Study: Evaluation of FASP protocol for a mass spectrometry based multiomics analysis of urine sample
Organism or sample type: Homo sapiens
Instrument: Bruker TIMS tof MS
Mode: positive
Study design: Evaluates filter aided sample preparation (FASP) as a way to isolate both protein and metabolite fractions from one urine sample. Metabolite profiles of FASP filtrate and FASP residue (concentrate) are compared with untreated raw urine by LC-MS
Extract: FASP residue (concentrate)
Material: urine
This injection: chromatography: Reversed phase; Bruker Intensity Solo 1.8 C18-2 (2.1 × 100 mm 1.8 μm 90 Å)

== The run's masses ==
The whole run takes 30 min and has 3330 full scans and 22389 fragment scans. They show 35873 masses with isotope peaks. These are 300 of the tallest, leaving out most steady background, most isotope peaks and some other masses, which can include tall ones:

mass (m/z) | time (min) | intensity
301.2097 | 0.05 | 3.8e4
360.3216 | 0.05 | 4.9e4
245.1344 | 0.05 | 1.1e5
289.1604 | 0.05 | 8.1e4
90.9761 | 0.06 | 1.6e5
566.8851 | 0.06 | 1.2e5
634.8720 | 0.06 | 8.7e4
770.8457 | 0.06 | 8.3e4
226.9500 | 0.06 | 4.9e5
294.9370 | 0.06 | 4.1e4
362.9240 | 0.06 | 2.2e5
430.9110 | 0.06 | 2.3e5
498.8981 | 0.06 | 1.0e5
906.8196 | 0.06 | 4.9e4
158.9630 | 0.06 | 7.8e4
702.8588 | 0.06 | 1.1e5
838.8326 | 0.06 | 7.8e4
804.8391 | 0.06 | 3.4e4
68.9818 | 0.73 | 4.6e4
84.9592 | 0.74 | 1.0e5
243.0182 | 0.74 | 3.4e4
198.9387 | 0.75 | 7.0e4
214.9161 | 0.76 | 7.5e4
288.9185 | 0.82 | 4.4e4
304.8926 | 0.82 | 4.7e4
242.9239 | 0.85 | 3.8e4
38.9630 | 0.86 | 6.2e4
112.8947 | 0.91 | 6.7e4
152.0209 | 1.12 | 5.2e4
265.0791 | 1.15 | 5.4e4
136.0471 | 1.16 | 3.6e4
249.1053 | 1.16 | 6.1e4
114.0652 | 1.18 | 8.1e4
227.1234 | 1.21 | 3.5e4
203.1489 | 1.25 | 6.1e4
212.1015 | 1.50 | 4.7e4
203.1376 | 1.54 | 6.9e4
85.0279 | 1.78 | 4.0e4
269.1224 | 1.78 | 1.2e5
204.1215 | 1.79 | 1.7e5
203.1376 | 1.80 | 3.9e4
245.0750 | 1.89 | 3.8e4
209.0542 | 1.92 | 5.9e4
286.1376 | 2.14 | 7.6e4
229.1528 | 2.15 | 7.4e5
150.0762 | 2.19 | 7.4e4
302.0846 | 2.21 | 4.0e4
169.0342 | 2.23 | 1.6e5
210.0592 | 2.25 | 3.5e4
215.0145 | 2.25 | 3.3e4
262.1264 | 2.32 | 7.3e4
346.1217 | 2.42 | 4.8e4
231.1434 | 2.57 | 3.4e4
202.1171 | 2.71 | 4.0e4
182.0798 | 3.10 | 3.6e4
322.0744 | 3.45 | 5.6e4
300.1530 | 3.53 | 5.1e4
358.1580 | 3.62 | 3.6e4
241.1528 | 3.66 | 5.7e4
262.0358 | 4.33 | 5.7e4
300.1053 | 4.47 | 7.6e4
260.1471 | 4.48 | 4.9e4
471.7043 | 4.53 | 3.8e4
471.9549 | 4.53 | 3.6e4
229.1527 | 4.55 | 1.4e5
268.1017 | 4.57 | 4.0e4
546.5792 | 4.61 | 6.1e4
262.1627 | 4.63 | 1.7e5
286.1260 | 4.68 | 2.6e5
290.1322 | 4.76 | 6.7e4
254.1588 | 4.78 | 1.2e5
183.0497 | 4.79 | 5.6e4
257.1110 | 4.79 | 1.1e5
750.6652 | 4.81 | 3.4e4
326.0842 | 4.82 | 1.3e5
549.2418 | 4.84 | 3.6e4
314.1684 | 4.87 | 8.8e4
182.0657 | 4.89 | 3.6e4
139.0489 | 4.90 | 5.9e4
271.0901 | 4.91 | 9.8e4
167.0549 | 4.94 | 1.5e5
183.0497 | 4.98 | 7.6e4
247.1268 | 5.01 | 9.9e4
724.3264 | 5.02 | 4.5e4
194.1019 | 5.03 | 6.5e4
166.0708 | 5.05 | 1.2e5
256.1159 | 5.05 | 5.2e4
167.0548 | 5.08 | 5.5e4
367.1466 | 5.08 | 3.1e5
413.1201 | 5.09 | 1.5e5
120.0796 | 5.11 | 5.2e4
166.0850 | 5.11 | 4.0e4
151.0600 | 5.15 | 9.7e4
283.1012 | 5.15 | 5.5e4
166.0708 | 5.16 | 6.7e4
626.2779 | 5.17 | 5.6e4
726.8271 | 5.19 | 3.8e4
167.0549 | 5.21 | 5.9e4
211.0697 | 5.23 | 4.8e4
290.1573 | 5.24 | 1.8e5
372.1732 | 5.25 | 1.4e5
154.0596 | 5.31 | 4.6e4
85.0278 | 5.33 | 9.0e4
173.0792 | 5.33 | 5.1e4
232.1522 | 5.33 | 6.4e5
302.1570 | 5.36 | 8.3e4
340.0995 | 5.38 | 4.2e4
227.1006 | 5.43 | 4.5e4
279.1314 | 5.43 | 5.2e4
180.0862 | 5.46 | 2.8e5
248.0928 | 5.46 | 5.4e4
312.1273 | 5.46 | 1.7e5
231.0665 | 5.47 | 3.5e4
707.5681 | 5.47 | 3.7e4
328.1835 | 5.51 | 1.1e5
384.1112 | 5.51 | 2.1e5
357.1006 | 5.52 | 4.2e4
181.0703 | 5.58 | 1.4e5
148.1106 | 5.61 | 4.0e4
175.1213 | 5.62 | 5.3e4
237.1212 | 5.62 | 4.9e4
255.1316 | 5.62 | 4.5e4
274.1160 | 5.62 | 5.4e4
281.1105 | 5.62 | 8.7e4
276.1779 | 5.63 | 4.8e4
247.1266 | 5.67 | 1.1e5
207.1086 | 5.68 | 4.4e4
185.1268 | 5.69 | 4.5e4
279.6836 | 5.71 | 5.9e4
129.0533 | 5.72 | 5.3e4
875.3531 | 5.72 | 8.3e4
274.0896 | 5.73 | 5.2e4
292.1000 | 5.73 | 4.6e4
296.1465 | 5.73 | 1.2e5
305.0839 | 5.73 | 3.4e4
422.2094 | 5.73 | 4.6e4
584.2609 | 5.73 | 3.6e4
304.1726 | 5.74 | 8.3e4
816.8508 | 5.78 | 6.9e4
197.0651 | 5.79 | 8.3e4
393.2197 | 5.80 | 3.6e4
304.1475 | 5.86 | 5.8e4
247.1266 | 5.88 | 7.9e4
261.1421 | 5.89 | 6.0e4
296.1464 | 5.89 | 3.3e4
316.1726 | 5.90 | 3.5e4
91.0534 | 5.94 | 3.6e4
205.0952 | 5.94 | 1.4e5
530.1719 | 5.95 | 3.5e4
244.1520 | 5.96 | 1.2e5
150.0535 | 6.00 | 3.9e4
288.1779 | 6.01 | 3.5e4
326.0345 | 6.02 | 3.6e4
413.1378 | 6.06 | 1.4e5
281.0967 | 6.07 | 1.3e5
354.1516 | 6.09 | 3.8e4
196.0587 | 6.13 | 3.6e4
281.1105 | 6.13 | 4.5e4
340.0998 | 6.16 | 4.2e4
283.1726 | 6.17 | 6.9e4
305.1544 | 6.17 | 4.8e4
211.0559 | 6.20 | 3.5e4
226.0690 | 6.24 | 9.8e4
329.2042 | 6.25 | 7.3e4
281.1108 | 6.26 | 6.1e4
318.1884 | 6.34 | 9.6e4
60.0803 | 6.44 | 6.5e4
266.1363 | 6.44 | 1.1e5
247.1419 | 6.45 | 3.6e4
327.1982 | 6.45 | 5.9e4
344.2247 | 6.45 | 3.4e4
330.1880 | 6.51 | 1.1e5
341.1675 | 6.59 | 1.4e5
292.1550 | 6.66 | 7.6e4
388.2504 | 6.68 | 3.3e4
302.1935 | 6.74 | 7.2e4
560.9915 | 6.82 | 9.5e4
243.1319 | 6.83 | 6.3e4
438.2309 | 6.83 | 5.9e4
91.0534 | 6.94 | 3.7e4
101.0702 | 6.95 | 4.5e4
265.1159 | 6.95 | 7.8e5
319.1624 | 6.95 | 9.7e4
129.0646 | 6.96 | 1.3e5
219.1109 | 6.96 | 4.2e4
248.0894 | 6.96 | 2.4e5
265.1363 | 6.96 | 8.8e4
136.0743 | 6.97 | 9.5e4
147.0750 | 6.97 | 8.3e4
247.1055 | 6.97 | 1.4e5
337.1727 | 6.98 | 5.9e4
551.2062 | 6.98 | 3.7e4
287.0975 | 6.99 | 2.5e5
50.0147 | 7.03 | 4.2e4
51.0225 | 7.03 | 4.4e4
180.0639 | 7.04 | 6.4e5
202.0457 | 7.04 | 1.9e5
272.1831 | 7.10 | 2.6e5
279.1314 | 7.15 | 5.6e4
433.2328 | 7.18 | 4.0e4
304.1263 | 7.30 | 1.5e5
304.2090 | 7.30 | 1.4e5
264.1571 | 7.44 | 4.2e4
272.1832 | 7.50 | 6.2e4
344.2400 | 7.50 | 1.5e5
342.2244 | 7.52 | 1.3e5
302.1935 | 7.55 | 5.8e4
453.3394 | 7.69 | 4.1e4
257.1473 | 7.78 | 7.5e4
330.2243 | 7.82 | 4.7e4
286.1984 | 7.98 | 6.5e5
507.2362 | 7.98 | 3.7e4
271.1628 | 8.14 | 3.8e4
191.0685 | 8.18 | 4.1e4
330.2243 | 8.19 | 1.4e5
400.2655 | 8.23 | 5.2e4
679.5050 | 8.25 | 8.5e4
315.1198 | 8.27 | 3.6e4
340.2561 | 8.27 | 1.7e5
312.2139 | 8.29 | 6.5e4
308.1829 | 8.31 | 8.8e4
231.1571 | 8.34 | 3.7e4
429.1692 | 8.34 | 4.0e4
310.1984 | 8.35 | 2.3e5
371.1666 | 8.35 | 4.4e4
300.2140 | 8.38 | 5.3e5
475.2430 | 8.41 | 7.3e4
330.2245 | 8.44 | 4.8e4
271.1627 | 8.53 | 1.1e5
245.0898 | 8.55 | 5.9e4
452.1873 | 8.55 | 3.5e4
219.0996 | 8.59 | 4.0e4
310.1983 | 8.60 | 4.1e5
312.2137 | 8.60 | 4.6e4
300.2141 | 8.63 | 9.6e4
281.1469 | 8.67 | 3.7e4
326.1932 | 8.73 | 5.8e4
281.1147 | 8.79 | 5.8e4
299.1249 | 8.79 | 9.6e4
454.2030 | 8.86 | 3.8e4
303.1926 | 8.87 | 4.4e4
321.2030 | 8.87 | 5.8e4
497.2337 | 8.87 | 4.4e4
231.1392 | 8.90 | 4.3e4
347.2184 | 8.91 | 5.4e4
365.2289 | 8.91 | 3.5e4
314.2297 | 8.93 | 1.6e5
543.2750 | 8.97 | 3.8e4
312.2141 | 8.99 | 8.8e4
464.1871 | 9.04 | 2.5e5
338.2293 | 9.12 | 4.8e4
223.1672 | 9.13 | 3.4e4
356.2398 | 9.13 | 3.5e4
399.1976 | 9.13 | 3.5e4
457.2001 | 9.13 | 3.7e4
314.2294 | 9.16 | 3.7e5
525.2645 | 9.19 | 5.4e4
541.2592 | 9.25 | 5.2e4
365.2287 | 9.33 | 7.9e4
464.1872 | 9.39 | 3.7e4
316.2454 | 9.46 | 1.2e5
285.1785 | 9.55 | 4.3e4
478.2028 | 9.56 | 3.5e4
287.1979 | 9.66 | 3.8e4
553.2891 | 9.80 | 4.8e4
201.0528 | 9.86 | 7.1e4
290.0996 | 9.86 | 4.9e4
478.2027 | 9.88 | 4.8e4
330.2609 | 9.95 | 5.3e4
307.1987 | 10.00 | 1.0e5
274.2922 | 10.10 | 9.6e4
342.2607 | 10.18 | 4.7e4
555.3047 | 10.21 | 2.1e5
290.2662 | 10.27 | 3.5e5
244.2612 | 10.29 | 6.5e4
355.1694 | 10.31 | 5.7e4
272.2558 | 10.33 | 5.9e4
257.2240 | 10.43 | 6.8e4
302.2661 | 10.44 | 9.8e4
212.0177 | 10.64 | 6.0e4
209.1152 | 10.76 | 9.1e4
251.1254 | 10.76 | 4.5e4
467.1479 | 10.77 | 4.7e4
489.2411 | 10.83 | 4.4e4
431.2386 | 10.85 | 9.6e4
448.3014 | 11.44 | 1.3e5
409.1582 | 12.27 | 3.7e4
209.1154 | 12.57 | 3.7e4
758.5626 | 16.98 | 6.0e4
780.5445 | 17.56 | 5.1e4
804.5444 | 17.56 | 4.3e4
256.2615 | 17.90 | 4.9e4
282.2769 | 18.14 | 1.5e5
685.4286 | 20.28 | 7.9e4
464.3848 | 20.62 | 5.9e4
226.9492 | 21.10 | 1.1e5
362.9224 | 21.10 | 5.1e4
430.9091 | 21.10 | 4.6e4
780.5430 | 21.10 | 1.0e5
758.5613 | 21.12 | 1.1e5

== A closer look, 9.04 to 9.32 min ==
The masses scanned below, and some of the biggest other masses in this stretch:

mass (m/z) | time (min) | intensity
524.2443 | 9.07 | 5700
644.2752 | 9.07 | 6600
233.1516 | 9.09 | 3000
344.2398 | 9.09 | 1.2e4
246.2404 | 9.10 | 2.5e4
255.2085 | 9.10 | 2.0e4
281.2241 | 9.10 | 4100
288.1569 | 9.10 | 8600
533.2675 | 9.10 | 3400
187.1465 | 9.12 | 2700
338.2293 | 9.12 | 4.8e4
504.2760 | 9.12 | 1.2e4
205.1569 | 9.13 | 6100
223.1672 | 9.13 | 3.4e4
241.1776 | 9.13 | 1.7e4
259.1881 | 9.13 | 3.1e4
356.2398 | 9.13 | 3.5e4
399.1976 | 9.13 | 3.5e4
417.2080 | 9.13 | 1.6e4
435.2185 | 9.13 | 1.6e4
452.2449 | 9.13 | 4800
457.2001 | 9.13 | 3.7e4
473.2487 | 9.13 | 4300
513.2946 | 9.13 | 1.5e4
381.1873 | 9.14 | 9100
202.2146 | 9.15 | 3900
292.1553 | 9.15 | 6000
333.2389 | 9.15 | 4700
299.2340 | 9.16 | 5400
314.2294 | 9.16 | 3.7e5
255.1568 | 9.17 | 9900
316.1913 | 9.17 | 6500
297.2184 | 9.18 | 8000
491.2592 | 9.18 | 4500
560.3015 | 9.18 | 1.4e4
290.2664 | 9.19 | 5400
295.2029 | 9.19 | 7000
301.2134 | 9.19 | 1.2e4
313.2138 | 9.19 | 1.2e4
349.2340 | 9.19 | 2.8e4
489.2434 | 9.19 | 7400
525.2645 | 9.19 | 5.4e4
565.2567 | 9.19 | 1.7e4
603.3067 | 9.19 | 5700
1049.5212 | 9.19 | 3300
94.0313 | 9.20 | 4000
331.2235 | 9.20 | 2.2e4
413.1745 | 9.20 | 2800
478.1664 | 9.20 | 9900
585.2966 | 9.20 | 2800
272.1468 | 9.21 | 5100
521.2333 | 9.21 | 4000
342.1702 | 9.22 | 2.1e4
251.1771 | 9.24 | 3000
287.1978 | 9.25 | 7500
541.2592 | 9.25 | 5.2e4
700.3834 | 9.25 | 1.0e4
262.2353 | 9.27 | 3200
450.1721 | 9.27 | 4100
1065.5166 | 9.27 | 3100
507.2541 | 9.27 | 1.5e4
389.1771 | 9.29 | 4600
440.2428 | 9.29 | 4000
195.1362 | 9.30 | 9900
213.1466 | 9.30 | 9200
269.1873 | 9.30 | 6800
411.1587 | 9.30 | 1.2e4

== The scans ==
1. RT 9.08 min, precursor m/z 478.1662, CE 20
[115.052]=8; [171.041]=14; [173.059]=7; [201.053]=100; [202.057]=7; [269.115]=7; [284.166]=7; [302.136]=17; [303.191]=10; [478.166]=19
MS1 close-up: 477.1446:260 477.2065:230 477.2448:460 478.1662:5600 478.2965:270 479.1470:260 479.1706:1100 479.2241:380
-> Precursor loses C6H8O6 to 302.136.

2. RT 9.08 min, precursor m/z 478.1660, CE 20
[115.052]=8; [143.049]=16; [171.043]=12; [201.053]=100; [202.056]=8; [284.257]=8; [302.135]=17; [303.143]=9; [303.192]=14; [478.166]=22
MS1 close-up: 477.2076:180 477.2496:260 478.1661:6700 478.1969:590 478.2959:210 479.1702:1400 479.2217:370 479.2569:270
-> Ion formula probably C23H28NO10+. (p = 0.55).
Peaks:
- 115.052 C9H7+
- 143.049 C10H7O+
- 171.043 C11H7O2+
- 201.053 C12H9O3+
- 478.166 C23H28NO10+ precursor

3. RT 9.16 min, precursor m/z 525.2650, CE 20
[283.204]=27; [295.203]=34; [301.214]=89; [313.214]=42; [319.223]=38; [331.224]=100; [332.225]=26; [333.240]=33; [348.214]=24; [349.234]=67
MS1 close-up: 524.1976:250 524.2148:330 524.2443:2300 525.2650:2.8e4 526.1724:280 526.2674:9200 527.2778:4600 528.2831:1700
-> Ion C27H41O10+, likely [M+H]+ of C27H40O10; structure open. (p = 0.76).
Peaks:
- 283.204 C20H27O+
- 295.203 C21H27O+
- 301.214 C20H29O2+
- 313.214 C21H29O2+
- 331.224 C21H31O3+
- 333.240 C21H33O3+
- 349.234 C21H33O4+
Candidates for C27H40O10 [M+H]+, with the chance of each:
- CC12CC(=O)C3C(CCC4CC(O)CCC43C)C1CCC2C(=O)COC1OC(C(=O)O)C(O)C(O)C1O: 0.08
- CC12CC(=O)C3C(CCC4CC(OC5OC(C(=O)O)C(O)C(O)C5O)CCC43C)C1CCC2C(=O)CO: 0.07
- CC12CCC(=O)CC1CCC1C2CCC2(C)C1CCC2(O)C(=O)COC1OC(C(=O)O)C(O)C(O)C1O (in silico): 0.03
- none of these: 0.82

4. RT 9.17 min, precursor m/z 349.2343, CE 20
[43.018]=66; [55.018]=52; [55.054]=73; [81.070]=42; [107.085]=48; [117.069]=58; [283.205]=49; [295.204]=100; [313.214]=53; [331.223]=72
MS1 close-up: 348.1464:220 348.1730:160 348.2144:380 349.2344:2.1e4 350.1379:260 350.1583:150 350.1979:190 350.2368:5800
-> Elutes with scan 3, which has this ion among its fragments, so it may be a piece broken off in the ion source. From this scan alone: The ion is C21H33O4+. (p = 0.99).
Peaks:
- 43.018 C2H3O+
- 55.018 C3H3O+
- 55.054 C4H7+
- 81.070 C6H9+
- 107.085 C8H11+
- 117.069 C9H9+
- 295.204 C21H27O+
- 313.214 C21H29O2+
- 331.223 C21H31O3+
Candidates for C21H32O4 [M+H]+, with the chance of each:
- Alfadolone, CC12CC(=O)C3C(CCC4CC(O)CCC43C)C1CCC2C(=O)CO: 0.32
- CC(=O)C1(O)CCC2C3CCC4CC(O)CCC4(C)C3C(=O)CC21C: 0.17
- 5beta-dihydrocorticosterone, CC12CC(O)C3C(CCC4CC(=O)CCC43C)C1CCC2C(=O)CO: 0.14
- none of these: 0.37

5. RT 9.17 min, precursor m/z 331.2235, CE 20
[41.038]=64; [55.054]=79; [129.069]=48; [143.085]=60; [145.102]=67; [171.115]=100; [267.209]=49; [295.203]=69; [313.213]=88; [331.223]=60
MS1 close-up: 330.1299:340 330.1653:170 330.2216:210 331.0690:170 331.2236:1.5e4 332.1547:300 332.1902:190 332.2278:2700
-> The ion is C21H31O3+. Possibly formed in the source. (p = 0.99).
Peaks:
- 41.038 C3H5+
- 55.054 C4H7+
- 129.069 C10H9+
- 143.085 C11H11+
- 171.115 C13H15+
- 267.209 C20H27+
- 295.203 C21H27O+
- 331.223 C21H31O3+ precursor

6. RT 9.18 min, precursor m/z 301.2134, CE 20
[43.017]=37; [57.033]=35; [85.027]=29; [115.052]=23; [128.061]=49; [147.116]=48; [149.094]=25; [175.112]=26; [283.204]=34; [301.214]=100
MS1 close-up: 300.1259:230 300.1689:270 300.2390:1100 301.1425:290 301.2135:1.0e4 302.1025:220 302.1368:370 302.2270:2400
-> Comes out with scan 3, which has this ion among its fragments, so it may be a piece formed before the scan. From this scan alone: The ion is C20H29O2+. (p = 0.92).
Peaks:
- 43.017 C2H3O+
- 57.033 C3H5O+
- 128.061 C10H8+•
- 147.116 C11H15+
- 283.204 C20H27O+
- 301.214 C20H29O2+ precursor
Candidates for C20H28O2 [M+H]+, with the chance of each:
- Oryzalexin C, C=CC1(C)C=C2C(=O)CC3C(C)(C)C(=O)CCC3(C)C2CC1: 0.18
- none of these: 0.82

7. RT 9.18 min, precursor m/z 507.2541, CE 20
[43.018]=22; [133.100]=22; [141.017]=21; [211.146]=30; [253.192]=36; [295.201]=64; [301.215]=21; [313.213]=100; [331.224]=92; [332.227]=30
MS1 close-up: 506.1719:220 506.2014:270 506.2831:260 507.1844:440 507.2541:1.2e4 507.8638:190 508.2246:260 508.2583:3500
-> The ion is C27H39O9+.

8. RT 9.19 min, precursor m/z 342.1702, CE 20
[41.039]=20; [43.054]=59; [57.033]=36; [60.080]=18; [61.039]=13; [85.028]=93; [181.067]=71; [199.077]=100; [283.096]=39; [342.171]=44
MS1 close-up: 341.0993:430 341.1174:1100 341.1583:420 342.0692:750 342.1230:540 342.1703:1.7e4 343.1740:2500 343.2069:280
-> Candidate ion formulas, none certain: C17H28NO4S+, score 0.83. Assuming C17H28NO4S+: assigned ions: 199.077 C10H15O2S+, 181.067 C10H13OS+, 85.028 C4H5O2+, 60.080 C3H10N+, 57.033 C3H5O+, 43.054 C3H7+, 41.039 C3H5+.

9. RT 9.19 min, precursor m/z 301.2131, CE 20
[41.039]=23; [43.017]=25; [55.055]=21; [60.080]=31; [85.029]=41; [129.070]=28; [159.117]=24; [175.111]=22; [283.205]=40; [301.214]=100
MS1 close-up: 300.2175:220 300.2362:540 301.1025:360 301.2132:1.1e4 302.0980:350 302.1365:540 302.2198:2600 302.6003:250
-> Elutes with scan 3, whose fragments include this mass, so it may be a piece broken off in the ion source. Without that clue: Ion formula probably C20H29O2+.

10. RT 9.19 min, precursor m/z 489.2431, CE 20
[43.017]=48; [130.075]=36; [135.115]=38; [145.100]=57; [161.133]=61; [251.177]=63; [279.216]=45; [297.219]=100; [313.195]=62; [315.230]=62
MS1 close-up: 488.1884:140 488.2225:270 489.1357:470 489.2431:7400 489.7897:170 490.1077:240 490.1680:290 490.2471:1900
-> Ion formula probably C27H37O8+.

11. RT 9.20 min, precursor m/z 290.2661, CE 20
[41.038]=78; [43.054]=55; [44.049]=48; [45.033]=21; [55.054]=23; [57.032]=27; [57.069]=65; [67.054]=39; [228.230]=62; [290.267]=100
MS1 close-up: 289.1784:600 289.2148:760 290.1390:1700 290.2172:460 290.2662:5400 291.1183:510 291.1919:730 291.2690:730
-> Ion formula probably C16H36NO3+. (p = 0.85).
Peaks:
- 41.038 C3H5+
- 43.054 C3H7+
- 44.049 C2H6N+
- 45.033 C2H5O+
- 55.054 C4H7+
- 57.069 C4H9+
- 67.054 C5H7+
- 228.230 C14H30NO+
- 290.267 C16H36NO3+ precursor

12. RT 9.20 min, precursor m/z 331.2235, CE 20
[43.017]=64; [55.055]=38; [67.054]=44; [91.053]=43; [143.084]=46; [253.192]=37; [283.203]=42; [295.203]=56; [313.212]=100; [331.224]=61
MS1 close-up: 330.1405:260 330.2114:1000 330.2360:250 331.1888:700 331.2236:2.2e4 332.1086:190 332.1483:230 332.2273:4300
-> The ion is C21H31O3+. Possibly formed in the source. (p = 0.98).
Peaks:
- 43.017 C2H3O+
- 67.054 C5H7+
- 91.053 C7H7+
- 143.084 C11H11+
- 283.203 C20H27O+
- 295.203 C21H27O+
- 331.224 C21H31O3+ precursor

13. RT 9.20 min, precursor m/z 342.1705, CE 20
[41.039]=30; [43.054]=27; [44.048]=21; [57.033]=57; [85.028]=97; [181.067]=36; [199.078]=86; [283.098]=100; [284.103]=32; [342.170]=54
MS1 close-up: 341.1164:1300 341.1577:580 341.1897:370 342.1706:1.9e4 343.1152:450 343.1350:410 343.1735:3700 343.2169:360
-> Precursor loses C3H9N to 283.098. Candidate ion formulas, none certain: C17H28NO4S+, score 0.76. Top candidate: [M+H]+ of C17H27NO4S. Assuming C17H28NO4S+: fragments: 283.098 C14H19O4S+, 199.078 C10H15O2S+, 181.067 C10H13OS+, 85.028 C4H5O2+, 57.033 C3H5O+, 44.048 C2H6N+, 43.054 C3H7+, 41.039 C3H5+.

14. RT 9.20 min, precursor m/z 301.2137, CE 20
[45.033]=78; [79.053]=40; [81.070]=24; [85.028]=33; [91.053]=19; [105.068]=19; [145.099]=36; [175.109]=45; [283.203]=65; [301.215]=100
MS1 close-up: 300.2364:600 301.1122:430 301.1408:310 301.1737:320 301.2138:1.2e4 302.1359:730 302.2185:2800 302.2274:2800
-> Elutes with scan 3, whose fragments include this mass, so it may be a piece broken off in the ion source. From this scan alone: Ion formula probably C20H29O2+.

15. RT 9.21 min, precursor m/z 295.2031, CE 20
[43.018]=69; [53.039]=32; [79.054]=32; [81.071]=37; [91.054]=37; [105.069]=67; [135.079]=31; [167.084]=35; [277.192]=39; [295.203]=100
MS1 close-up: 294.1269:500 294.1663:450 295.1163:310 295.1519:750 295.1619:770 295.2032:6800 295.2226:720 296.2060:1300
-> Appears at about the same time as scan 3, which has this ion among its fragments, so it may be a piece broken off in the ion source. From this scan alone: The ion is C21H27O+. Possibly formed in the source.

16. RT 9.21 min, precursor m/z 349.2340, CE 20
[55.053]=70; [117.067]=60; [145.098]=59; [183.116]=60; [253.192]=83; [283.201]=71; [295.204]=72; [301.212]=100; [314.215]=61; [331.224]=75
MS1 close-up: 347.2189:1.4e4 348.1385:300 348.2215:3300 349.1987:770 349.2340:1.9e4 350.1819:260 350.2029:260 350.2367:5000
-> Appears at about the same time as scan 3, which has this ion among its fragments, so it may be a piece broken off in the ion source. Going by this scan only: Ion formula probably C21H33O4+. Much of the strong signal is not assigned to this ion.

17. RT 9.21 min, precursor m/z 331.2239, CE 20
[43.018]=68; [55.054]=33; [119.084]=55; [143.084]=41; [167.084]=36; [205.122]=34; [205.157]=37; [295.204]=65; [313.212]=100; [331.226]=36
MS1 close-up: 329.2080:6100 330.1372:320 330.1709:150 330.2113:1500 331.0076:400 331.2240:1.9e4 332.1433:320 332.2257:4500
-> The ion is C21H31O3+. Possibly formed in the source.

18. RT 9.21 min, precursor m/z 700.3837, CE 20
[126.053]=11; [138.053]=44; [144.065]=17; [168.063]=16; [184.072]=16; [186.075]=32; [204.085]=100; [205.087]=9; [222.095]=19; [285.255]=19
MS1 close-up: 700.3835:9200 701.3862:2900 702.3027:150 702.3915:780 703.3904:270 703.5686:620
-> Ion C35H58NO13+, likely [M+H]+ of C35H57NO13; structure open. (p = 0.88).
Peaks:
- 126.053 C6H8NO2+
- 138.053 C7H8NO2+
- 144.065 C6H10NO3+
- 186.075 C8H12NO4+
- 204.085 C8H14NO5+
- 222.095 C8H16NO6+

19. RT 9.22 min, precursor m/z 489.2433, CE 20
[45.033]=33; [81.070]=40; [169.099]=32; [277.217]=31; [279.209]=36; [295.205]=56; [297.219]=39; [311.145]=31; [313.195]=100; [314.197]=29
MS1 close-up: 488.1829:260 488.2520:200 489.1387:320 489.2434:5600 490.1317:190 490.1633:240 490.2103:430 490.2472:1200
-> Ion formula probably C27H37O8+. A better scan would help confirm this.

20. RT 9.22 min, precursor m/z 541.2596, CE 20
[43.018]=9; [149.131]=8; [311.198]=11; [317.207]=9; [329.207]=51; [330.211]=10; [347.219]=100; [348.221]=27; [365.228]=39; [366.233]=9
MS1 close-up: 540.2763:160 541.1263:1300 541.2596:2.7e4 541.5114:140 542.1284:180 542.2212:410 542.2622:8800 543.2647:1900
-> Tentatively CC12CCC(OC3OC(C(=O)O)C(O)C(O)C3O)CC1CCC1C2C(=O)CC2(C)C1CCC2(O)C(=O)CO or a related isomer (C27H40O11, [M+H]+). Much of the strong signal is not assigned to this ion.

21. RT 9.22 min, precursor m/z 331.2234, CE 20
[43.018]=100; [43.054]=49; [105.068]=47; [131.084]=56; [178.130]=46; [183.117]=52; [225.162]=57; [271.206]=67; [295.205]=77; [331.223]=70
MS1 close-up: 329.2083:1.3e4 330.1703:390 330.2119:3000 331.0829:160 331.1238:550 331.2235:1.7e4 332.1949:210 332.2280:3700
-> The ion is C21H31O3+. Possibly formed in the source.

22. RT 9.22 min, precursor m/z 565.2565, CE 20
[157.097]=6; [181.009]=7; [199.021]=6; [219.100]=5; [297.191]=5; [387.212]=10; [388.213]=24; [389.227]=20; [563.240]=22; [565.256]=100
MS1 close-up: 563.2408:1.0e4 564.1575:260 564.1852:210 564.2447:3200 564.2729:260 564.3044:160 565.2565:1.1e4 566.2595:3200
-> Ion formula probably C27H42NaO11+.

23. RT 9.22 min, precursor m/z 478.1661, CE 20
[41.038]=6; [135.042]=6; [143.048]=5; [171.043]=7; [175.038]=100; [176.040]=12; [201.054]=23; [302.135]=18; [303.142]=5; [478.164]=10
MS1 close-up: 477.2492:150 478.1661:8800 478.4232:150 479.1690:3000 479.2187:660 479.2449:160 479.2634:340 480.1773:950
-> Precursor loses C6H8O6 to 302.135. Small ions: 41.038 C3H5+.

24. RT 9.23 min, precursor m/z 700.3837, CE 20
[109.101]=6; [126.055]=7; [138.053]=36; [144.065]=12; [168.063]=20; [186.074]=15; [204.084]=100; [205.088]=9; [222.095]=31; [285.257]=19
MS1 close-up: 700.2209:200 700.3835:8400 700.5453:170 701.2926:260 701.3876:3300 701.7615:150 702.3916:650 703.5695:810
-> The ion is C35H58NO13+. (p = 0.92).
Peaks:
- 109.101 C8H13+
- 126.055 C6H8NO2+
- 138.053 C7H8NO2+
- 144.065 C6H10NO3+
- 168.063 C8H10NO3+
- 204.084 C8H14NO5+
- 222.095 C8H16NO6+

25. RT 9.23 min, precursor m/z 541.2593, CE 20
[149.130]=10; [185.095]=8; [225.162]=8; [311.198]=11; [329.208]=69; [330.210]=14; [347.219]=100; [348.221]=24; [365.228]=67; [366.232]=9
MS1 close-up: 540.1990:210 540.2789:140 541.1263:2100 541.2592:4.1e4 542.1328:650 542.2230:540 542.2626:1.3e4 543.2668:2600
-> Tentatively CC12CCC(OC3OC(C(=O)O)C(O)C(O)C3O)CC1CCC1C2C(=O)CC2(C)C1CCC2(O)C(=O)CO or a related isomer (C27H40O11, [M+H]+). (p = 0.51).
Peaks:
- 185.095 C13H13O+
- 225.162 C17H21+
- 311.198 C21H27O2+
- 329.208 C21H29O3+
- 347.219 C21H31O4+
Candidates for C27H40O11 [M+H]+, with the chance of each:
- CC12CCC(OC3OC(C(=O)O)C(O)C(O)C3O)CC1CCC1C2C(=O)CC2(C)C1CCC2(O)C(=O)CO: 0.33
- CC12CCC(O)CC1CCC1C2C(=O)CC2(C)C1CCC2(O)C(=O)COC1OC(C(=O)O)C(O)C(O)C1O: 0.23
- none of these: 0.44

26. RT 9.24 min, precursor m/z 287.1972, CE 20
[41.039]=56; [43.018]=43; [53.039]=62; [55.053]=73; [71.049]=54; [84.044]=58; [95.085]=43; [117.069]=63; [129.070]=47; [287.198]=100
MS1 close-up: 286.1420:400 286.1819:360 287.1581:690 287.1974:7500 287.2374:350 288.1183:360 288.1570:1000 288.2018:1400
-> Ion formula probably C19H27O2+. A better scan would help confirm this.

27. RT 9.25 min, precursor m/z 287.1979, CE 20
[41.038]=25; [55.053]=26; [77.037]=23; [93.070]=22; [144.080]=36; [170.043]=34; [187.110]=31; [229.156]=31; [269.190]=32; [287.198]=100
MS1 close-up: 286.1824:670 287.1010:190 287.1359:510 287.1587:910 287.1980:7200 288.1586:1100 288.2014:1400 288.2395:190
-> Ion formula probably C19H27O2+. (p = 0.81).
Peaks:
- 41.038 C3H5+
- 55.053 C4H7+
- 77.037 C6H5+
- 93.070 C7H9+
- 187.110 C13H15O+
- 287.198 C19H27O2+ precursor

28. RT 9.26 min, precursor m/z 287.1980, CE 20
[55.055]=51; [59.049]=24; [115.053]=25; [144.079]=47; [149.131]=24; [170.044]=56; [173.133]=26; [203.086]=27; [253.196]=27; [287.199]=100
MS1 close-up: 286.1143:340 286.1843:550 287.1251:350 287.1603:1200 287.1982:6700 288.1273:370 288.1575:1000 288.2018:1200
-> Ion formula probably C19H27O2+.

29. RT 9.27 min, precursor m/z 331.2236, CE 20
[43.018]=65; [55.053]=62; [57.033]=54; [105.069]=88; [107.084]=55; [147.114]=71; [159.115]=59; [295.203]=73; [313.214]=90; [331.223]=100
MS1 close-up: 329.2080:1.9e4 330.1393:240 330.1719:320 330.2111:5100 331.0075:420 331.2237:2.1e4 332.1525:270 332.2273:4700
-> The ion is C21H31O3+. (p = 0.99).
Peaks:
- 43.018 C2H3O+
- 55.053 C4H7+
- 57.033 C3H5O+
- 105.069 C8H9+
- 107.084 C8H11+
- 295.203 C21H27O+
- 313.214 C21H29O2+
- 331.223 C21H31O3+ precursor
Candidates, with the chance of each:
- CC12CCC(O)CC1CCC1C2C(O)CC2(C)C1CCC2(O)C(=O)CO as [M+H-2H2O]+: 0.06
- 16,17-Epoxypregnenolone, CC(=O)C12OC1CC1C3CC=C4CC(O)CCC4(C)C3CCC12C as [M+H]+: 0.04
- CC(=O)C1(O)CCC2C3CCC4CC(O)CCC4(C)C3C(=O)CC21C as [M+H-H2O]+: 0.04
- none of these: 0.86

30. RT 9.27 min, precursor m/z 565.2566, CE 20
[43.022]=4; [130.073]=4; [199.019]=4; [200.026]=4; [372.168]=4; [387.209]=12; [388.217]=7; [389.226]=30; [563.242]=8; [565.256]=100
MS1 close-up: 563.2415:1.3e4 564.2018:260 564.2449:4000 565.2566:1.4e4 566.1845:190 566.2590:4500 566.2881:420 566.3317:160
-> Ion formula probably C27H42NaO11+. A better scan would help confirm this.

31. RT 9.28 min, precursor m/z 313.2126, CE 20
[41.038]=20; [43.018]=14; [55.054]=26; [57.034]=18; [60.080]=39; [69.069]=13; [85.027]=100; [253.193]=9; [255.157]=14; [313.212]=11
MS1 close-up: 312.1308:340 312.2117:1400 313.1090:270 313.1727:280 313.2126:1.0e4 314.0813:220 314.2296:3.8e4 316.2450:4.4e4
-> Comes out with scan 3, which has this ion among its fragments, so it may be a piece formed before the scan. Going by this scan only: Ion formula probably C21H29O2+. A better scan would help confirm this. (p = 0.83).
Peaks:
- 41.038 C3H5+
- 43.018 C2H3O+
- 55.054 C4H7+
- 57.034 C3H5O+
- 69.069 C5H9+
- 85.027 C4H5O2+
- 253.193 C19H25+
- 313.212 C21H29O2+ precursor

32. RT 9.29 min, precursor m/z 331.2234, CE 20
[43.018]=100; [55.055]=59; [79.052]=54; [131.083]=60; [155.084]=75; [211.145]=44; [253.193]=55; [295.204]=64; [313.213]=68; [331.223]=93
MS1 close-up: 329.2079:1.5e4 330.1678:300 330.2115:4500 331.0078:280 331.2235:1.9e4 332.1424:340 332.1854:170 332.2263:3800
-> The ion is C21H31O3+. (p = 0.97).
Peaks:
- 43.018 C2H3O+
- 55.055 C4H7+
- 155.084 C12H11+
- 253.193 C19H25+
- 295.204 C21H27O+
- 313.213 C21H29O2+
- 331.223 C21H31O3+ precursor

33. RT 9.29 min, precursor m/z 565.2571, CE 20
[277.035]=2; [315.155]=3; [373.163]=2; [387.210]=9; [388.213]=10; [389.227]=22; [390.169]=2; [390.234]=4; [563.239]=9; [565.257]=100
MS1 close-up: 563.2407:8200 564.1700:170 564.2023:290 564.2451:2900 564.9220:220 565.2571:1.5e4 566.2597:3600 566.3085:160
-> Ion formula probably C27H42NaO11+.

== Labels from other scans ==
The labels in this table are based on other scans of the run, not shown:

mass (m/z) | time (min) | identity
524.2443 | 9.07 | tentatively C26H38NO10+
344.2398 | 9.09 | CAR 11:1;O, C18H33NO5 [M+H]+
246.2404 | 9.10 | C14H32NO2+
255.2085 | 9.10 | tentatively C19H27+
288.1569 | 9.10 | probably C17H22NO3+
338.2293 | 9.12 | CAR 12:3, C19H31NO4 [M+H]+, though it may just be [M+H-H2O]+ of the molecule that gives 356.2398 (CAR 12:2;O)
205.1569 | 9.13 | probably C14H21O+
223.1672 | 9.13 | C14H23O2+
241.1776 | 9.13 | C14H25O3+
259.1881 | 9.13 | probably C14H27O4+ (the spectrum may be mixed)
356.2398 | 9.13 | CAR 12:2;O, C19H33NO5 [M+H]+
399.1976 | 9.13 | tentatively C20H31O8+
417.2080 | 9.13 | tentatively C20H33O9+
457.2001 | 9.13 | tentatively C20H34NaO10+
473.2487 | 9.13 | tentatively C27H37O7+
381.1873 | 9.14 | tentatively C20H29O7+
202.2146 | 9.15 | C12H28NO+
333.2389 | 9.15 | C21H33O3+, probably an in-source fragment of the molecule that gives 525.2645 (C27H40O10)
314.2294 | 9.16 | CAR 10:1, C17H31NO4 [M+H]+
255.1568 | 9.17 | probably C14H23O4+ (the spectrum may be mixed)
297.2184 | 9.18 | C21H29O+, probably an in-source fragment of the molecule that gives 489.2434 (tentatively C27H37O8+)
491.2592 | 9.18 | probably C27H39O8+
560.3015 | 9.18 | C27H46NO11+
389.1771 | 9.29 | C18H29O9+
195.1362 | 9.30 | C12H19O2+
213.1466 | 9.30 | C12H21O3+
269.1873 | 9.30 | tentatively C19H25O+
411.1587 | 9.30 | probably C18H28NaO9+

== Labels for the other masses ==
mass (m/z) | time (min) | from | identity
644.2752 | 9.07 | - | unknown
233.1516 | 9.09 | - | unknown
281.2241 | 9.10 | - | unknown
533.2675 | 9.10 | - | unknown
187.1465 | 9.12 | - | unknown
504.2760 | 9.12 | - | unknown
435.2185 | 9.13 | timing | probably [M+H]+ of the molecule that gives 457.2001 (tentatively C20H34O10)
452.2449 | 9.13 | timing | probably [M+NH4]+ of the molecule that gives 457.2001 (tentatively C20H34O10)
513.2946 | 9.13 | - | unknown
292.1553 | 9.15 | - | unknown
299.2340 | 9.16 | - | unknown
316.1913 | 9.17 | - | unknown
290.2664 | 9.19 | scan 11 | tentatively C16H36NO3+
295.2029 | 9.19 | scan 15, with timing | C21H27O+, probably an in-source fragment of the molecule that gives 525.2645 (C27H40O10)
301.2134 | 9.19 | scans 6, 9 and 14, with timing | C20H29O2+, probably an in-source fragment of the molecule that gives 525.2645 (C27H40O10)
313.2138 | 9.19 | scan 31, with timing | C21H29O2+, probably an in-source fragment of the molecule that gives 525.2645 (C27H40O10)
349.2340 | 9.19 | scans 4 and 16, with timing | C21H33O4+, probably an in-source fragment of the molecule that gives 525.2645 (C27H40O10)
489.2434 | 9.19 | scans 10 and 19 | tentatively C27H37O8+
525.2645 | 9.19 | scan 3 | probably C27H40O10 [M+H]+
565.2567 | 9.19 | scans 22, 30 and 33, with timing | probably [M+Na]+ of the molecule that gives 560.3015 (C27H42O11)
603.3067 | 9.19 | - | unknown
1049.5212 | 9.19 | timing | probably [2M+H]+ of the molecule that gives 525.2645 (C27H40O10)
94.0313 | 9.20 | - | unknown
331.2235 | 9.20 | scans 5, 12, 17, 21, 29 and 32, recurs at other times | C21H31O3+ (perhaps background, or a peak's tail)
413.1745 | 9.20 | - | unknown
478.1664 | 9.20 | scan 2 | tentatively C23H28NO10+
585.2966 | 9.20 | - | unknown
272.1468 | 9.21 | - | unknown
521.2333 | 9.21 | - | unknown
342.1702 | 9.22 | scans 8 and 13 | unknown
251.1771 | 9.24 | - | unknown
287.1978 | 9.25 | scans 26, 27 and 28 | tentatively C19H27O2+
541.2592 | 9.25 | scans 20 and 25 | tentatively CC12CCC(OC3OC(C(=O)O)C(O)C(O)C3O)CC1CCC1C2C(=O)CC2(C)C1CCC2(O)C(=O)CO or an isomer, C27H40O11 [M+H]+ (the spectrum may be mixed)
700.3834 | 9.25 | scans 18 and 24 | probably C35H57NO13 [M+H]+
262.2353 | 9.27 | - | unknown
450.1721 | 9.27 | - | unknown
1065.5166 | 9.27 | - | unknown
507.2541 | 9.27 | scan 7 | probably C27H39O9+
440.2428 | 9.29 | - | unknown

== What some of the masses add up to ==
- At 9.13 min, 3 masses probably come from one molecule, C20H34O10: 457.2001 [M+Na]+, 435.2185 [M+H]+ and 452.2449 [M+NH4]+.
- At 9.18 min, 2 masses probably come from one molecule, C27H42O11: 560.3015 [M+NH4]+ and 565.2567 [M+Na]+.
- At 9.19 min, 7 masses probably come from one molecule, C27H40O10: 525.2645 [M+H]+, 1049.5212 [2M+H]+, 295.2029 fragment, 301.2134 fragment, 313.2138 fragment, 333.2389 fragment and 349.2340 fragment.